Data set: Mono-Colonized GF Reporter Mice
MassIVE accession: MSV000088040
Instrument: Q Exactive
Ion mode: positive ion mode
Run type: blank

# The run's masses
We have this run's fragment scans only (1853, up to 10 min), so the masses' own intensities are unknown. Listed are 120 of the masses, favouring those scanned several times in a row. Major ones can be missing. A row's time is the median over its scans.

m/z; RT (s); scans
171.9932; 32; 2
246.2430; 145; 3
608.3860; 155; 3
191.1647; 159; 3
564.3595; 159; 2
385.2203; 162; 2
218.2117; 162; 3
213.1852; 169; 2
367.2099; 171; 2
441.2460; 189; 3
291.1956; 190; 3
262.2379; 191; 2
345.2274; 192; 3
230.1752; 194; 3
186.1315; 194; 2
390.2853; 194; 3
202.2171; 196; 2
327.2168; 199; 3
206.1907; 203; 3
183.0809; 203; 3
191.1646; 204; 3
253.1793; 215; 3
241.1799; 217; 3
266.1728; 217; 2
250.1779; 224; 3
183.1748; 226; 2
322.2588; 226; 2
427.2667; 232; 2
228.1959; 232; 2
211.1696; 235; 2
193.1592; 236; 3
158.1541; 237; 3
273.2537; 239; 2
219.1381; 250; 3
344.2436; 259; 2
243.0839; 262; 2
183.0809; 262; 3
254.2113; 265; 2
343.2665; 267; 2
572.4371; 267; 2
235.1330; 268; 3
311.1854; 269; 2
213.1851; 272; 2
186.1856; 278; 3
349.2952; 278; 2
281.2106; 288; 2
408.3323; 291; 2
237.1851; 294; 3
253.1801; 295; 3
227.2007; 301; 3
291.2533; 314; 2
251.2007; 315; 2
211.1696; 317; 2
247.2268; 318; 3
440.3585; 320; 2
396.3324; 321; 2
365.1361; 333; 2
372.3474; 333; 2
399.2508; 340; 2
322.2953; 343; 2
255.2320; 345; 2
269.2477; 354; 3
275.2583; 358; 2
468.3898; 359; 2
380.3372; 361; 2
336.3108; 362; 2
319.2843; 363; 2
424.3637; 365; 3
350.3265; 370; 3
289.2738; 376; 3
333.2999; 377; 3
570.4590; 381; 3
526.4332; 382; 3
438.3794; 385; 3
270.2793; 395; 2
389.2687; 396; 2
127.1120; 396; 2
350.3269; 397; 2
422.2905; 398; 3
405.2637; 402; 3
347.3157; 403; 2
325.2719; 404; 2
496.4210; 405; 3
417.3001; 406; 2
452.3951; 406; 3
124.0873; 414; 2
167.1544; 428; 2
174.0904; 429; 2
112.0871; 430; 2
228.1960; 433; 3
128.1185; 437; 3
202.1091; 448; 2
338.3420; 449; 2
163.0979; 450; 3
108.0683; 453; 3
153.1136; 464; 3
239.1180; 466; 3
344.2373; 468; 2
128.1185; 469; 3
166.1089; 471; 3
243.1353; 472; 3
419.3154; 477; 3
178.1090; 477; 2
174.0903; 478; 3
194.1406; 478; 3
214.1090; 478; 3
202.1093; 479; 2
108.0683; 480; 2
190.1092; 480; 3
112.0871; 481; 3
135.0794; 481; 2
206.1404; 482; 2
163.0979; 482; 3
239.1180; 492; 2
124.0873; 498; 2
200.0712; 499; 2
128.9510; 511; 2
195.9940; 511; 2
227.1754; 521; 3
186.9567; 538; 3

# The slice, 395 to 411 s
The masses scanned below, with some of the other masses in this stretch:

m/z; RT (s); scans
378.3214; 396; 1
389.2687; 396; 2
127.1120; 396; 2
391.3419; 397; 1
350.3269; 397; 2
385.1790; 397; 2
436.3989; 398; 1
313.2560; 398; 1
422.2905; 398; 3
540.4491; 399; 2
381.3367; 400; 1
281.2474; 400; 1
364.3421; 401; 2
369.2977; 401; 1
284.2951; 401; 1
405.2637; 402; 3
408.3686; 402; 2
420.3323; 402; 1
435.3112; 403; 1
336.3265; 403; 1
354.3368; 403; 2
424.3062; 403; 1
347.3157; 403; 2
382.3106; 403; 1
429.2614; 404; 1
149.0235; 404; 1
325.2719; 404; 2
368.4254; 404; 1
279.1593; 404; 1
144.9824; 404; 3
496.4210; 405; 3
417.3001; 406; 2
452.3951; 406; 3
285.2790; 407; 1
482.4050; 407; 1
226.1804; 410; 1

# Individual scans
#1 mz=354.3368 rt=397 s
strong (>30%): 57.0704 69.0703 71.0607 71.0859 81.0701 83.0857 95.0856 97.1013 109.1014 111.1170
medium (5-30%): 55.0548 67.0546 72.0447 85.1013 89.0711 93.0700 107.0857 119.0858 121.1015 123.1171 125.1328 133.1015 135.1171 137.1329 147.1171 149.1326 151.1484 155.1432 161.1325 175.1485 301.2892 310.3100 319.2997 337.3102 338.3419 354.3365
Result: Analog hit: FA 22:1 amide | [M+H]+ | delta +15.9949 | +O. So [M+H]+ of C22H43NO2. The formula is firmer than the structure.
Peak assignments:
- 354.3365 C22H44NO2+ (precursor)
- 337.3102 C22H41O2+
- 319.2997 C22H39O+
- 149.1326 C11H17+
- 137.1329 C10H17+
- 135.1171 C10H15+
- 125.1328 C9H17+
- 123.1171 C9H15+
- 111.1170 C8H15+
- 109.1014 C8H13+
- 107.0857 C8H11+
- 97.1013 C7H13+
- 95.0856 C7H11+
- 93.0700 C7H9+
- 85.1013 C6H13+
- 83.0857 C6H11+
- 81.0701 C6H9+
- 71.0859 C5H11+
- 69.0703 C5H9+
- 67.0546 C5H7+
- 57.0704 C4H9+
- 55.0548 C4H7+

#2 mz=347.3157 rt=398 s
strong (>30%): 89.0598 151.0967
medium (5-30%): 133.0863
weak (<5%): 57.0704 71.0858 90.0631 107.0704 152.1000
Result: [M+H]+ of C20H42O4; probably 2-[2-(2-tetradecoxyethoxy)ethoxy]ethanol, CCCCCCCCCCCCCCOCCOCCOCCO or a near isomer. Class: Organooxygen compounds.
Peak assignments:
- 151.0967 C6H15O4+
- 107.0704 C4H11O3+

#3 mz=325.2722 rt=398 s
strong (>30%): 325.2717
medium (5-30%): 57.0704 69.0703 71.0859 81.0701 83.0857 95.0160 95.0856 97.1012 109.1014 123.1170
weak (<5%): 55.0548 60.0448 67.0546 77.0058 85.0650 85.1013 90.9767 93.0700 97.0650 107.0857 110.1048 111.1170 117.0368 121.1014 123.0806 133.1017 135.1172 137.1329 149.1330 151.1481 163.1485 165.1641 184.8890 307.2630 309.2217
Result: Precursor loses H2O to 307.2630. Small ions: 165.1641 C12H21+, 163.1485 C12H19+, 151.1481 C11H19+, 149.1330 C11H17+, 137.1329 C10H17+, 135.1172 C10H15+, 123.1170 C9H15+, 123.0806 C8H11O+, 111.1170 C8H15+, 109.1014 C8H13+, 107.0857 C8H11+, 97.1012 C7H13+, 97.0650 C6H9O+, 95.0856 C7H11+, 93.0700 C7H9+, 85.1013 C6H13+, 85.0650 C5H9O+, 83.0857 C6H11+, 81.0701 C6H9+, 71.0859 C5H11+, 69.0703 C5H9+, 67.0546 C5H7+, 60.0448 C2H6NO+, 57.0704 C4H9+, 55.0548 C4H7+.

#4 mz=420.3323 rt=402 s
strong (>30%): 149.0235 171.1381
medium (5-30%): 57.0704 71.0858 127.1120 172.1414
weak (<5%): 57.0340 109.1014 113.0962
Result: [M+NH4]+ of C22H42O6, probably Triethylene glycol bis(2-ethylhexanoate), CCCCC(CC)C(=O)OCCOCCOCCOC(=O)C(CC)CCCC.
Candidates for C22H42O6 [M+NH4]+, with the chance of each:
- 82% Triethylene glycol bis(2-ethylhexanoate), CCCCC(CC)C(=O)OCCOCCOCCOC(=O)C(CC)CCCC
- 18% other
Peak assignments:
- 171.1381 C10H19O2+
- 127.1120 C8H15O+
- 71.0858 C5H11+
- 57.0704 C4H9+

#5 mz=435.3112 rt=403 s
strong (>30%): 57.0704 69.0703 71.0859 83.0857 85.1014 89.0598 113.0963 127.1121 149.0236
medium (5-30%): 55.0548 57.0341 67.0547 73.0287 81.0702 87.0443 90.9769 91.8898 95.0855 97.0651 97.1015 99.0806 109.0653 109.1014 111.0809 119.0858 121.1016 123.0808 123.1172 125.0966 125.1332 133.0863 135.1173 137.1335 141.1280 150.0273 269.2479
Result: Likely formula C26H42O5 ([M+H]+, ion C26H43O5+). Class: Benzene and substituted derivatives.
Peak assignments:
- 269.2479 C17H33O2+
- 149.0236 C8H5O3+
- 141.1280 C9H17O+
- 137.1335 C10H17+
- 135.1173 C10H15+
- 127.1121 C8H15O+
- 125.1332 C9H17+
- 125.0966 C8H13O+
- 123.1172 C9H15+
- 123.0808 C8H11O+
- 119.0858 C9H11+
- 113.0963 C7H13O+
- 111.0809 C7H11O+
- 109.1014 C8H13+
- 109.0653 C7H9O+
- 99.0806 C6H11O+
- 97.1015 C7H13+
- 97.0651 C6H9O+
- 95.0855 C7H11+
- 87.0443 C4H7O2+
- 85.1014 C6H13+
- 83.0857 C6H11+
- 81.0702 C6H9+
- 73.0287 C3H5O2+
- 71.0859 C5H11+
- 69.0703 C5H9+
- 67.0547 C5H7+
- 57.0704 C4H9+
- 57.0341 C3H5O+
- 55.0548 C4H7+

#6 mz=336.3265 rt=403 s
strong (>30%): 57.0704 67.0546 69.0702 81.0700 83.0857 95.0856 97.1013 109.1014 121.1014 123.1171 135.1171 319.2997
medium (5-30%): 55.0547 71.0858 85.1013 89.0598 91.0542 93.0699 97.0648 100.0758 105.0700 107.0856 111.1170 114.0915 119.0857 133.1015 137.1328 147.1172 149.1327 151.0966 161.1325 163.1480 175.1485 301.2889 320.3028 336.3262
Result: Elutes with scan 1, and together they fit one molecule, C22H43NO2, as [M+H]+ there and [M+H-H2O]+ here. Going by this scan only: Tentatively the lipid FA 22:2 amide (C22H41NO, [M+H]+).
Peak assignments:
- 336.3262 C22H42NO+ (precursor)
- 319.2997 C22H39O+
- 301.2889 C22H37+
- 175.1485 C13H19+
- 163.1480 C12H19+
- 161.1325 C12H17+
- 149.1327 C11H17+
- 147.1172 C11H15+
- 137.1328 C10H17+
- 135.1171 C10H15+
- 133.1015 C10H13+
- 123.1171 C9H15+
- 119.0857 C9H11+
- 114.0915 C6H12NO+
- 111.1170 C8H15+
- 109.1014 C8H13+
- 107.0856 C8H11+
- 105.0700 C8H9+
- 100.0758 C5H10NO+
- 97.1013 C7H13+
- 97.0648 C6H9O+
- 95.0856 C7H11+
- 93.0699 C7H9+
- 91.0542 C7H7+
- 85.1013 C6H13+
- 83.0857 C6H11+
- 81.0700 C6H9+
- 71.0858 C5H11+
- 69.0702 C5H9+
- 67.0546 C5H7+
- 57.0704 C4H9+
- 55.0547 C4H7+

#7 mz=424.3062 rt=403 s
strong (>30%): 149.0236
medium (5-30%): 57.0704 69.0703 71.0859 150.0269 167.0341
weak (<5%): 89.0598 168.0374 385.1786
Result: Likely formula C24H38O5 ([M+NH4]+, ion C24H42NO5+). Class: Benzene and substituted derivatives.
Peak assignments:
- 167.0341 C8H7O4+
- 149.0236 C8H5O3+
- 71.0859 C5H11+
- 69.0703 C5H9+
- 57.0704 C4H9+

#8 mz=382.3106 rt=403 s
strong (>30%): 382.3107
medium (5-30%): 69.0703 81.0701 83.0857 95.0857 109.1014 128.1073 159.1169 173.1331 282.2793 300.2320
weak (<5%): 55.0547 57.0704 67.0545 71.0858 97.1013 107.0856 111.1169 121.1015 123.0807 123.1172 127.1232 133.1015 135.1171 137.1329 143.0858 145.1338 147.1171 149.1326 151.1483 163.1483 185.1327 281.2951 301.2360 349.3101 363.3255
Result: Best ion formula, uncertain: C26H40NO+.
Peak assignments:
- 382.3107 C26H40NO+ (precursor)
- 300.2320 C20H30NO+
- 282.2793 C18H36NO+
- 185.1327 C14H17+
- 173.1331 C13H17+
- 163.1483 C12H19+
- 159.1169 C12H15+
- 151.1483 C11H19+
- 149.1326 C11H17+
- 147.1171 C11H15+
- 143.0858 C11H11+
- 137.1329 C10H17+
- 135.1171 C10H15+
- 133.1015 C10H13+
- 128.1073 C7H14NO+
- 123.1172 C9H15+
- 123.0807 C8H11O+
- 111.1169 C8H15+
- 109.1014 C8H13+
- 107.0856 C8H11+
- 97.1013 C7H13+
- 95.0857 C7H11+
- 83.0857 C6H11+
- 81.0701 C6H9+
- 71.0858 C5H11+
- 69.0703 C5H9+
- 67.0545 C5H7+
- 57.0704 C4H9+
- 55.0547 C4H7+

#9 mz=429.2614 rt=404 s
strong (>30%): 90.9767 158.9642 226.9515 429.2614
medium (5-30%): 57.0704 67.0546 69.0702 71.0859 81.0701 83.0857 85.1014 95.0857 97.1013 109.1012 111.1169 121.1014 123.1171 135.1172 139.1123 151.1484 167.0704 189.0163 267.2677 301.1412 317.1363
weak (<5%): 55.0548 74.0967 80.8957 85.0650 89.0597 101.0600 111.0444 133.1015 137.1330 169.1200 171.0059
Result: Comes out with scan 7, and the two masses fit one molecule, C24H38O5, as [M+NH4]+ there and [M+Na]+ here. That would make the ion C24H38NaO5+.

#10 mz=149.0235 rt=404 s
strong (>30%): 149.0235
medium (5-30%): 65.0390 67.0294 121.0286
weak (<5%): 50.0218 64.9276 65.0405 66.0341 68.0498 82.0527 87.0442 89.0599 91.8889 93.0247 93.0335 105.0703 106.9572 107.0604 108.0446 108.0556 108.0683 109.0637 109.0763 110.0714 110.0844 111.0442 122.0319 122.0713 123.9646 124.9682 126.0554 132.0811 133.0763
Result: Composition C8H5O3+; not identified further. Possibly formed in the source.
Peak assignments:
- 149.0235 C8H5O3+ (precursor)
- 121.0286 C7H5O2+
- 93.0335 C6H5O+
- 65.0390 C5H5+

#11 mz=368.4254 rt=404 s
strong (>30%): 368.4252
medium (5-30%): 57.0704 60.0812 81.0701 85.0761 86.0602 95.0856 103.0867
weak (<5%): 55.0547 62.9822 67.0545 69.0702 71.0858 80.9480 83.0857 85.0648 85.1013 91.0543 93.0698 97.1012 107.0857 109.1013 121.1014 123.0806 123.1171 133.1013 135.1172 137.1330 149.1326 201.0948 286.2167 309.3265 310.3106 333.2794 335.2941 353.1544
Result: Small ions: 149.1326 C11H17+, 137.1330 C10H17+, 135.1172 C10H15+, 133.1013 C10H13+, 123.1171 C9H15+, 123.0806 C8H11O+, 109.1013 C8H13+, 107.0857 C8H11+, 103.0867 C4H11N2O+, 97.1012 C7H13+, 95.0856 C7H11+, 93.0698 C7H9+, 91.0543 C7H7+, 86.0602 C4H8NO+, 85.1013 C6H13+, 85.0761 C4H9N2+, 85.0648 C5H9O+, 83.0857 C6H11+, 81.0701 C6H9+, 71.0858 C5H11+, 69.0702 C5H9+, 67.0545 C5H7+, 60.0812 C3H10N+, 57.0704 C4H9+, 55.0547 C4H7+.

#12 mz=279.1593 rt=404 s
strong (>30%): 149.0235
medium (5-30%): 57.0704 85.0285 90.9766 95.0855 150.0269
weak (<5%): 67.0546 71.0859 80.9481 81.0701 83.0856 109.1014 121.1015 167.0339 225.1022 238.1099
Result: Likely formula C16H22O4 ([M+H]+, ion C16H23O4+). Class: Benzene and substituted derivatives.
Peak assignments:
- 149.0235 C8H5O3+
- 95.0855 C7H11+
- 85.0285 C4H5O2+
- 57.0704 C4H9+

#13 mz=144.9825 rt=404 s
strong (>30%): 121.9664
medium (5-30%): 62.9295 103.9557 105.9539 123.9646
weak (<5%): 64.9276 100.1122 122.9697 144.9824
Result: Reads as inorganic or metal-containing ion.

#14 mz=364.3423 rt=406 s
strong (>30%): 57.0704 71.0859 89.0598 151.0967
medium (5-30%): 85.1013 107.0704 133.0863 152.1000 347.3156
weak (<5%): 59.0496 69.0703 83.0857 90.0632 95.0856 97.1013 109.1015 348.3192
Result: Appears at about the same time as scan 2, and the two masses fit one molecule, C20H42O4, as [M+H]+ there and [M+NH4]+ here. Tentatively 2-[2-(2-tetradecoxyethoxy)ethoxy]ethanol, CCCCCCCCCCCCCCOCCOCCOCCO or a related isomer (C20H42O4, [M+NH4]+). Class: Organooxygen compounds.
Peak assignments:
- 347.3156 C20H43O4+
- 151.0967 C6H15O4+
- 107.0704 C4H11O3+
- 85.1013 C6H13+
- 71.0859 C5H11+
- 59.0496 C3H7O+
- 57.0704 C4H9+

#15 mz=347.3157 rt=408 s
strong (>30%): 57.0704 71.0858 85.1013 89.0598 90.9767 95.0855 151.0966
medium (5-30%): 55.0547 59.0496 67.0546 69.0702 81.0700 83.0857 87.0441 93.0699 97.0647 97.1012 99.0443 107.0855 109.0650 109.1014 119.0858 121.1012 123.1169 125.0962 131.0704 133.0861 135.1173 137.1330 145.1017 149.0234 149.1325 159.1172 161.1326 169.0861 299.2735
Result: Best ion formula, uncertain: C20H43O4+. Another ion of the same compound would help confirm this.
Peak assignments:
- 161.1326 C12H17+
- 151.0966 C6H15O4+
- 149.1325 C11H17+
- 137.1330 C10H17+
- 135.1173 C10H15+
- 131.0704 C6H11O3+
- 125.0962 C8H13O+
- 123.1169 C9H15+
- 119.0858 C9H11+
- 109.1014 C8H13+
- 109.0650 C7H9O+
- 107.0855 C8H11+
- 99.0443 C5H7O2+
- 97.1012 C7H13+
- 97.0647 C6H9O+
- 95.0855 C7H11+
- 93.0699 C7H9+
- 87.0441 C4H7O2+
- 85.1013 C6H13+
- 83.0857 C6H11+
- 81.0700 C6H9+
- 71.0858 C5H11+
- 69.0702 C5H9+
- 67.0546 C5H7+
- 59.0496 C3H7O+
- 57.0704 C4H9+
- 55.0547 C4H7+

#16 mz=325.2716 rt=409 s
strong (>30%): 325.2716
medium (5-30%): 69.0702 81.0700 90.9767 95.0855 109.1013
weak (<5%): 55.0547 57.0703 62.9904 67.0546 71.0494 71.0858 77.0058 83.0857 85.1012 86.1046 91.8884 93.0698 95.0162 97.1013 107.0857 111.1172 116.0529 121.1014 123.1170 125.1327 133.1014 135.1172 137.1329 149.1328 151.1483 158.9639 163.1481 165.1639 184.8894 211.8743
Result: Likely formula C18H38O3 ([M+Na]+, ion C18H38NaO3+). Another ion of the same compound would help confirm this.
Peak assignments:
- 325.2716 C18H38NaO3+ (precursor)
- 165.1639 C12H21+
- 163.1481 C12H19+
- 151.1483 C11H19+
- 149.1328 C11H17+
- 137.1329 C10H17+
- 135.1172 C10H15+
- 125.1327 C9H17+
- 123.1170 C9H15+
- 111.1172 C8H15+
- 109.1013 C8H13+
- 107.0857 C8H11+
- 97.1013 C7H13+
- 95.0855 C7H11+
- 93.0698 C7H9+
- 85.1012 C6H13+
- 83.0857 C6H11+
- 81.0700 C6H9+
- 71.0858 C5H11+
- 71.0494 C4H7O+
- 69.0702 C5H9+
- 67.0546 C5H7+
- 57.0703 C4H9+
- 55.0547 C4H7+

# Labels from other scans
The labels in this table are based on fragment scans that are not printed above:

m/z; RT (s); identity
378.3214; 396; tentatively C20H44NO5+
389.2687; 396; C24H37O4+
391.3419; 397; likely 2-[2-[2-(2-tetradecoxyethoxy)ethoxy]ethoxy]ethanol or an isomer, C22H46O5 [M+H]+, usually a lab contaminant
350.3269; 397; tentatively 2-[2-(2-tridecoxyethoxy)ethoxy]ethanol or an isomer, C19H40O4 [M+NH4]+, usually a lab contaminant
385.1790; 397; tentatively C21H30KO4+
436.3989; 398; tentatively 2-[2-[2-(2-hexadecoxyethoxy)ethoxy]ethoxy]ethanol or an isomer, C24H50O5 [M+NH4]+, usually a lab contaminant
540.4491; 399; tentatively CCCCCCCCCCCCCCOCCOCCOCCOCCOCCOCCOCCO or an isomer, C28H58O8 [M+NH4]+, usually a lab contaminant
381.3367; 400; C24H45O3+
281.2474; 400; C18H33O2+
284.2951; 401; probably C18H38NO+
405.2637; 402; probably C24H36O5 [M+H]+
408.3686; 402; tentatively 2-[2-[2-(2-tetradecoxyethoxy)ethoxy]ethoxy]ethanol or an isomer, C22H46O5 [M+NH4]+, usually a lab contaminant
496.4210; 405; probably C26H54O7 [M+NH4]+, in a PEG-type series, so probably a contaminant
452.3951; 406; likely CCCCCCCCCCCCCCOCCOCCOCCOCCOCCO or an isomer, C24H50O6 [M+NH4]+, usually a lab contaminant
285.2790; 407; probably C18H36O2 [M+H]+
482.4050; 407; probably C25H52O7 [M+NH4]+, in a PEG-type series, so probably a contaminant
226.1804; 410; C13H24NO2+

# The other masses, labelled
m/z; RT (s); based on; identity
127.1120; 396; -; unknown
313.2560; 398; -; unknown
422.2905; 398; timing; probably [M+NH4]+ of the molecule that gives 405.2637 (C24H36O5)
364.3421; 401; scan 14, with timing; probably [M+NH4]+ of the molecule that gives 347.3157 (likely 2-[2-(2-tetradecoxyethoxy)ethoxy]ethanol or an isomer), usually a lab contaminant
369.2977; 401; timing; probably [M+Na]+ of the molecule that gives 347.3157 (likely 2-[2-(2-tetradecoxyethoxy)ethoxy]ethanol or an isomer), usually a lab contaminant
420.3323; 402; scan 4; likely Triethylene glycol bis(2-ethylhexanoate), C22H42O6 [M+NH4]+, usually a lab contaminant
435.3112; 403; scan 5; probably C26H42O5 [M+H]+
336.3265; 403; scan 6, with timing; tentatively FA 22:2 amide, C22H41NO [M+H]+, usually a lab contaminant, though it may just be [M+H-H2O]+ of the molecule that gives 354.3368 (C22H43NO2)
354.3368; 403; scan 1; probably C22H43NO2 [M+H]+
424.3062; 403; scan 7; probably C24H38O5 [M+NH4]+
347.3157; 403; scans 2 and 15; likely 2-[2-(2-tetradecoxyethoxy)ethoxy]ethanol or an isomer, C20H42O4 [M+H]+, usually a lab contaminant
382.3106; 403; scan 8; tentatively C26H40NO+
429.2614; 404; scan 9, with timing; probably [M+Na]+ of the molecule that gives 424.3062 (C24H38O5)
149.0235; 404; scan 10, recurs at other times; C8H5O3+ (perhaps background, or a peak's tail)
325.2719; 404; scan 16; probably C18H38O3 [M+Na]+
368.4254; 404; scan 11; unknown
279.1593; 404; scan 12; probably C16H22O4 [M+H]+
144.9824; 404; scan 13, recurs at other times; probably an inorganic or metal-containing ion (perhaps background, or a peak's tail)
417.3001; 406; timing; probably [M+H-H2O]+ of the molecule that gives 435.3112 (C26H42O5)

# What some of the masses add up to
- At 402 s, 2 masses probably come from one molecule, C24H36O5: 405.2637 [M+H]+ and 422.2905 [M+NH4]+.
- At 403 s, 2 masses probably come from one molecule, C26H42O5: 435.3112 [M+H]+ and 417.3001 [M+H-H2O]+.
- At 403 s, 2 masses probably come from one molecule, C24H38O5: 424.3062 [M+NH4]+ and 429.2614 [M+Na]+.
- At 403 s, 3 masses probably come from one molecule, likely 2-[2-(2-tetradecoxyethoxy)ethoxy]ethanol or an isomer (C20H42O4), usually a lab contaminant: 347.3157 [M+H]+, 369.2977 [M+Na]+ and 364.3421 [M+NH4]+.